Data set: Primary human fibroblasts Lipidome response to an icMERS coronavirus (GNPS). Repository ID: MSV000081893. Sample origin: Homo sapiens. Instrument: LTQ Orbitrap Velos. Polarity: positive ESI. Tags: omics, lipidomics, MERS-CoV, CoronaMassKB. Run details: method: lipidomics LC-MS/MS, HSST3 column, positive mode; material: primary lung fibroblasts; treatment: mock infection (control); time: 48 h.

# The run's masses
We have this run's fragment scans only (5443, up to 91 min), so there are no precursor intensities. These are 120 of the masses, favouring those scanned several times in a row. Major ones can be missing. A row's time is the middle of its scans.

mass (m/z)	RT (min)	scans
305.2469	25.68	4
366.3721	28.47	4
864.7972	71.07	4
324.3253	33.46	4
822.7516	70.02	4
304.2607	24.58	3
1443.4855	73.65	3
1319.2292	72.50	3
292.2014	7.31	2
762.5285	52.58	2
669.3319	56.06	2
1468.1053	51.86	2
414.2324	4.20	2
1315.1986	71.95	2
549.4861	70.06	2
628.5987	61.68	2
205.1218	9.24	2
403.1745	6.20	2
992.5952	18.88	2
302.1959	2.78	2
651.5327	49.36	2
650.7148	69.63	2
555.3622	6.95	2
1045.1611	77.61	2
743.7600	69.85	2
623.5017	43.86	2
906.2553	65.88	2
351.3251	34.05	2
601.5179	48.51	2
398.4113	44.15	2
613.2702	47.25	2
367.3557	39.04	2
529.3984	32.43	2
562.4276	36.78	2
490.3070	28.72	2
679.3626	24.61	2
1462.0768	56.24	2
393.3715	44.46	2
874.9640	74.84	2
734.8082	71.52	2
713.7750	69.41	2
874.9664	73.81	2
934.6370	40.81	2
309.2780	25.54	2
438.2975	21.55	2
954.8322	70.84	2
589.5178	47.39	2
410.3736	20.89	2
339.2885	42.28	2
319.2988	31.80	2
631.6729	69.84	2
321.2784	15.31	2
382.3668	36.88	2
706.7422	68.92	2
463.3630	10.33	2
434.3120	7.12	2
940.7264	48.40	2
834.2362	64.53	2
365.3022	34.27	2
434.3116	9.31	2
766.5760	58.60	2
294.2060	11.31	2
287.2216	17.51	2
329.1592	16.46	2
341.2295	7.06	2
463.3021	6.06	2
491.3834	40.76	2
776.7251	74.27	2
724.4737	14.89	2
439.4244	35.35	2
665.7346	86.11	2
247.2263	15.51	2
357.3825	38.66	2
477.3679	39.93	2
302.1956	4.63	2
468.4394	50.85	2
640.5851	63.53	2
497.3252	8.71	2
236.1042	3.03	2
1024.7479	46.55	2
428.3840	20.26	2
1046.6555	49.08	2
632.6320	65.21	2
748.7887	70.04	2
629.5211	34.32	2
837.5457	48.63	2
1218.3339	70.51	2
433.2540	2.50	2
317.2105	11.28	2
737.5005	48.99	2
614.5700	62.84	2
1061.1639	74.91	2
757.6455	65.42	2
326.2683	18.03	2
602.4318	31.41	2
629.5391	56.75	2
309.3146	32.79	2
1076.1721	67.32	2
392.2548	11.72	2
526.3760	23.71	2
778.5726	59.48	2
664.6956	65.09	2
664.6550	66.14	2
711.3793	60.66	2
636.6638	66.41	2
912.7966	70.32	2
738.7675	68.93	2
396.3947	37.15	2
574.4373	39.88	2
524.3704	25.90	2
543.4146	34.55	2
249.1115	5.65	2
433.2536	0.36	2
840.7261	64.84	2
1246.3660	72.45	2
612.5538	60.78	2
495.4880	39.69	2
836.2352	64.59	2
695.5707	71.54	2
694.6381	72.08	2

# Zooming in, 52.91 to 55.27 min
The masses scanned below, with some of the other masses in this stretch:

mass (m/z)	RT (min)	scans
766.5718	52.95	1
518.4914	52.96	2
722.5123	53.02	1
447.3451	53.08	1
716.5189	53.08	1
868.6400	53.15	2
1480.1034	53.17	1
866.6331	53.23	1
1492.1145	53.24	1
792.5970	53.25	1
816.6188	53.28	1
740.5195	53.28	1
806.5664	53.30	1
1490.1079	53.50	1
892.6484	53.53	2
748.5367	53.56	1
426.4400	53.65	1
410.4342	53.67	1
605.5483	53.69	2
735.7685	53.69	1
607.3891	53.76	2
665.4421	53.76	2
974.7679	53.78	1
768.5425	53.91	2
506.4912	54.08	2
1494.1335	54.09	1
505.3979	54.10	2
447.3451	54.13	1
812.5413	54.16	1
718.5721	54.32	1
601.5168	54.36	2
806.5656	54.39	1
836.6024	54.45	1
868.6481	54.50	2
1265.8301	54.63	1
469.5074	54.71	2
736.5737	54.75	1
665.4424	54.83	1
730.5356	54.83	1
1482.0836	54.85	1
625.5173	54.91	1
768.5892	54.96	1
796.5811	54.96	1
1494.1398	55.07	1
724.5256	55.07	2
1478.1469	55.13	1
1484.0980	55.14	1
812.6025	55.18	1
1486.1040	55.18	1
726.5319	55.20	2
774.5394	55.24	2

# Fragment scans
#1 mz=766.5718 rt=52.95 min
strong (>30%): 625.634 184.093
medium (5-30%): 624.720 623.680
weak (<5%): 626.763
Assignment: Ion formula probably C44H81NO7P+. This scan alone may not settle the call. Much of the strong signal is not assigned to this ion.

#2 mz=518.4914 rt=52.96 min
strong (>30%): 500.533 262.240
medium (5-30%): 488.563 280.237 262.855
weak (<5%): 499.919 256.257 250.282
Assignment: The ion is C34H64NO2+. This scan alone may not settle the call. Much of the strong signal is not assigned to this ion.

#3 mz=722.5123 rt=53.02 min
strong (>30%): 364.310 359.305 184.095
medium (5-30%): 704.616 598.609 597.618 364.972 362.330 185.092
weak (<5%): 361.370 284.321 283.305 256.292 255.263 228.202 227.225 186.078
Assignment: Candidate ion formulas, none certain: C41H73NO7P+ 0.12. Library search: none.

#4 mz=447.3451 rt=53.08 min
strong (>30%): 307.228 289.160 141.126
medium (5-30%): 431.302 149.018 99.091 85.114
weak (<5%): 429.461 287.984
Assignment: Ion C28H47O4+, likely [M+H]+ of C28H46O4; structure open. Much of the strong signal is not assigned to this ion.

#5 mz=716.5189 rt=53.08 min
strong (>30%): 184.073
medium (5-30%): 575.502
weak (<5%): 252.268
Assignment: The ion is C39H75NO8P+. Estimated probability 0.99. Class: Glycerophospholipids.
Annotated peaks:
  184.073: C5H15NO4P+
  575.502: C37H67O4+

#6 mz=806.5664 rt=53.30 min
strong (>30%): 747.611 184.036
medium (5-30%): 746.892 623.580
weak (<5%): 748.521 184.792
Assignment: Ion C46H81NO8P+, likely [M+H]+ of C46H80NO8P; structure open. Estimated probability 0.71.
Annotated peaks:
  184.036: C4H11NO5P+

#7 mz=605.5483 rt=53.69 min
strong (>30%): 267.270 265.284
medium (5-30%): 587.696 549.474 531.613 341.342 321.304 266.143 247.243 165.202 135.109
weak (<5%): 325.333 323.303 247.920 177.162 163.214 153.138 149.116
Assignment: Ion formula probably C39H73O4+.

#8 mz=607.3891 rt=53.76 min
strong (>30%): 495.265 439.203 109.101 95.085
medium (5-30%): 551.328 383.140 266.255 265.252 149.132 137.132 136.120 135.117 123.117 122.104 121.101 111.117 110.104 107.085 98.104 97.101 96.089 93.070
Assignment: Ion C38H56O4P+, likely [M+H]+ of C38H55O4P; structure open. Estimated probability 0.80.
Candidates for C38H55O4P [M+H]+, with the chance of each:
  CC(C)(C)c1ccc(OP(=O)(Oc2ccc(C(C)(C)C)cc2C(C)(C)C)Oc2ccc(C(C)(C)C)cc2C(C)(C)C)cc1 (in silico) 0.15
  (2-tert-butylphenyl) bis(2,4-ditert-butylphenyl) phosphate, CC(C)(C)c1ccc(OP(=O)(Oc2ccccc2C(C)(C)C)Oc2ccc(C(C)(C)C)cc2C(C)(C)C)c(C(C)(C)C)c1 0.06
  other 0.79
Annotated peaks:
  93.070: C7H9+
  95.085: C7H11+
  97.101: C7H13+
  107.085: C8H11+
  109.101: C8H13+
  111.117: C8H15+
  121.101: C9H13+
  123.117: C9H15+
  135.117: C10H15+
  137.132: C10H17+
  149.132: C11H17+
  265.252: C18H33O+
  383.140: C22H24O4P+
  439.203: C26H32O4P+
  495.265: C30H40O4P+
  551.328: C34H48O4P+ loss of C4H8

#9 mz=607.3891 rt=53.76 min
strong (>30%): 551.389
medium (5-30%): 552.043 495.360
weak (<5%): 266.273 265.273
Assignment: Ion formula probably C38H56O4P+. This scan alone may not settle the call. Much of the strong signal is not assigned to this ion.

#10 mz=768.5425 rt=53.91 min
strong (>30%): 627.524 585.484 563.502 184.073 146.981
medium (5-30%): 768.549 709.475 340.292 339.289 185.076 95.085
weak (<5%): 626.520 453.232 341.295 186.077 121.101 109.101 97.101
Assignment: Ion formula probably C43H77NO8P+. What was isolated is the M+2 isotope of that ion. Estimated probability 0.79.

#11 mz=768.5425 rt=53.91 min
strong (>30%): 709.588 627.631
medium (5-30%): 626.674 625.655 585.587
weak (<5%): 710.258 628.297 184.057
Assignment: The ion is C43H77NO8P+. What was isolated is the M+2 isotope of that ion.

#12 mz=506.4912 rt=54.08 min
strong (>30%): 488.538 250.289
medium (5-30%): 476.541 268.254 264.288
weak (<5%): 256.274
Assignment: The ion is C33H64NO2+. This scan alone may not settle the call. Much of the strong signal is not assigned to this ion.

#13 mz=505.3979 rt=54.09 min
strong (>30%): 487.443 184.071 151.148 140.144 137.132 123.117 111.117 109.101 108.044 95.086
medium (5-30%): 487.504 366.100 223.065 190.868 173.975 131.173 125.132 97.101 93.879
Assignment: Candidate ion formulas, none certain: C30H53N2O4+ 0.55. The first would be C30H52N2O4 as [M+H]+. Assuming C30H53N2O4+: peaks explained: 151.148 C11H19+, 140.144 C9H18N+, 137.132 C10H17+, 125.132 C9H17+, 123.117 C9H15+, 111.117 C8H15+, 109.101 C8H13+, 108.044 C6H6NO+, 97.101 C7H13+, 95.086 C7H11+. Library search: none.

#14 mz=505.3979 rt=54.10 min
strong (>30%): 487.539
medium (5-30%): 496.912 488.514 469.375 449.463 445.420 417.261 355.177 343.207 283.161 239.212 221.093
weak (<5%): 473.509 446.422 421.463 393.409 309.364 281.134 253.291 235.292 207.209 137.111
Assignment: Ion formula probably C30H53N2O4+. This scan alone may not settle the call. Much of the strong signal is not assigned to this ion.

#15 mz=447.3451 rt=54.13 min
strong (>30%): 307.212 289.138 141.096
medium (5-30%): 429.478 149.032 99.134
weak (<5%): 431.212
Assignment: Ion formula probably C28H47O4+. This scan alone may not settle the call. Much of the strong signal is not assigned to this ion.

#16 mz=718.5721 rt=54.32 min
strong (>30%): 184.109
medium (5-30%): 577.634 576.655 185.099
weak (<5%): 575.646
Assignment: Tentatively the lipid PC O-32:1 (C40H80NO7P, [M+H]+). Estimated probability 0.63.
Annotated peaks:
  184.109: C6H19NO3P+

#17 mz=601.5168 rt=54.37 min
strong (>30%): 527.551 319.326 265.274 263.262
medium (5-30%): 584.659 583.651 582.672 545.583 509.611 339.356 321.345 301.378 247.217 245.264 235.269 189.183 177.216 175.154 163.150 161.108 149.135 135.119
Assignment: Ion formula probably C39H69O4+. This scan alone may not settle the call. Much of the strong signal is not assigned to this ion.

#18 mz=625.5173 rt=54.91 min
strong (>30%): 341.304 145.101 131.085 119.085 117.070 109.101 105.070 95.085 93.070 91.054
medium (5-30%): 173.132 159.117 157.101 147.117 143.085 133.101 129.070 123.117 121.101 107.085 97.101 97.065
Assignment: Ion C41H69O4+, likely [M+H-H2O]+ of C41H70O5; structure open. Estimated probability 0.94. Class: Glycerolipids.
Annotated peaks:
  91.054: C7H7+
  93.070: C7H9+
  95.085: C7H11+
  97.065: C6H9O+
  97.101: C7H13+
  105.070: C8H9+
  107.085: C8H11+
  109.101: C8H13+
  117.070: C9H9+
  119.085: C9H11+
  121.101: C9H13+
  123.117: C9H15+
  129.070: C10H9+
  131.085: C10H11+
  133.101: C10H13+
  143.085: C11H11+
  145.101: C11H13+
  147.117: C11H15+
  157.101: C12H13+
  159.117: C12H15+
  173.132: C13H17+
  341.304: C21H41O3+

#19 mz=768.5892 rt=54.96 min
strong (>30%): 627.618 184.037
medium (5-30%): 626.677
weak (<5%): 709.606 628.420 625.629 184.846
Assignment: Ion formula probably C44H83NO7P+.

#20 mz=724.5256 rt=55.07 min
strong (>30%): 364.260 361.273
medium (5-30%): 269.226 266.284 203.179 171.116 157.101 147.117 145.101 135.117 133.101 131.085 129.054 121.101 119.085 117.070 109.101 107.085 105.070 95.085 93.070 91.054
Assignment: The ion is C41H75NO7P+. Estimated probability 1.00. Class: Glycerophospholipids.
Annotated peaks:
  91.054: C7H7+
  93.070: C7H9+
  95.085: C7H11+
  105.070: C8H9+
  107.085: C8H11+
  109.101: C8H13+
  117.070: C9H9+
  119.085: C9H11+
  121.101: C9H13+
  129.054: C6H9O3+
  131.085: C10H11+
  133.101: C10H13+
  135.117: C10H15+
  145.101: C11H13+
  147.117: C11H15+
  157.101: C12H13+
  171.116: C13H15+
  203.179: C15H23+
  266.284: C18H36N+
  269.226: C20H29+
  361.273: C23H37O3+
  364.260: C18H39NO4P+

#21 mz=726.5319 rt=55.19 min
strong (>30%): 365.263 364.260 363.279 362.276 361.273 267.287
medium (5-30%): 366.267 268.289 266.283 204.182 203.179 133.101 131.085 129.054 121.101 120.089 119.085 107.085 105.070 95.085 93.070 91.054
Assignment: Ion formula probably C41H75NO7P+. What was isolated is the M+2 isotope of that ion. Estimated probability 0.81.

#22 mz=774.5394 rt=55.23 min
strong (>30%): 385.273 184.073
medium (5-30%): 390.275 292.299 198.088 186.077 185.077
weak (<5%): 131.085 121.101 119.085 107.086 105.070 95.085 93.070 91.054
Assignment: The ion is C45H77NO7P+. Estimated probability 0.99. Class: Glycerophospholipids.
Annotated peaks:
  93.070: C7H9+
  184.073: C5H15NO4P+
  198.088: C6H17NO4P+
  292.299: C20H38N+
  390.275: C20H41NO4P+

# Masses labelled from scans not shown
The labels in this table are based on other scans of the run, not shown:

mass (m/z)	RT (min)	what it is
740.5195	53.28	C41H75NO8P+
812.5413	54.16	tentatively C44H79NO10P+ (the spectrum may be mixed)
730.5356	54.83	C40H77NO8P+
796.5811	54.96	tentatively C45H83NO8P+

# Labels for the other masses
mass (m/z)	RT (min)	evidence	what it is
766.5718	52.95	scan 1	tentatively C44H81NO7P+ (the spectrum may be mixed)
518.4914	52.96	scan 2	probably C34H64NO2+ (the spectrum may be mixed)
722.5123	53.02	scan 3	unassigned
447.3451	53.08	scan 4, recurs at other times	probably C28H46O4 [M+H]+ (the spectrum may be mixed) (perhaps background, or a peak's tail)
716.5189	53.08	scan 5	C39H75NO8P+
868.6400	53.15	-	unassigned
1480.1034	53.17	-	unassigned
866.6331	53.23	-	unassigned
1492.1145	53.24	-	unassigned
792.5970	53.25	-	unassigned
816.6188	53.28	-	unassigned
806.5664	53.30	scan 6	probably C46H80NO8P [M+H]+
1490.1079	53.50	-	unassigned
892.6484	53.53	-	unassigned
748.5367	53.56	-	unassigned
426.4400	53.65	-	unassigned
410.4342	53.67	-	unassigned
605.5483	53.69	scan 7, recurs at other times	tentatively C39H73O4+ (perhaps background, or a peak's tail)
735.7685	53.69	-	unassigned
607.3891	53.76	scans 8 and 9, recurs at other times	probably C38H55O4P [M+H]+ (perhaps background, or a peak's tail)
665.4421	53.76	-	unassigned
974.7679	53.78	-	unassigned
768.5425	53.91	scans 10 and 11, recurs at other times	perhaps an isotope peak of C43H77NO8P+ (perhaps background, or a peak's tail)
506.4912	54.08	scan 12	probably C33H64NO2+ (the spectrum may be mixed)
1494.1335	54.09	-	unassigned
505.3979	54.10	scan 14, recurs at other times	tentatively C30H53N2O4+ (the spectrum may be mixed) (perhaps background, or a peak's tail)
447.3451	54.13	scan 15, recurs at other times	tentatively C28H47O4+ (the spectrum may be mixed) (perhaps background, or a peak's tail)
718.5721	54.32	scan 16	tentatively PC O-32:1, C40H80NO7P [M+H]+
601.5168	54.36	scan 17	tentatively C39H69O4+ (the spectrum may be mixed)
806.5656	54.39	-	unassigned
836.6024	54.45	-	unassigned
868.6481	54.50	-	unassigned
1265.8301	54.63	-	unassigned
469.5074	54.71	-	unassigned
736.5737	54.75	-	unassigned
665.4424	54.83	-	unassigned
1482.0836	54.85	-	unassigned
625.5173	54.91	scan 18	probably C41H70O5 [M+H-H2O]+
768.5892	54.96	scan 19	tentatively C44H83NO7P+
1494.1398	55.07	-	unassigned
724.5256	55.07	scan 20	C41H75NO7P+
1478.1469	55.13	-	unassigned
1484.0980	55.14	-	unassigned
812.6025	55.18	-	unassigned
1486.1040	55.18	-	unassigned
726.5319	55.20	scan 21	perhaps an isotope peak of C41H75NO7P+
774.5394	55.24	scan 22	C45H77NO7P+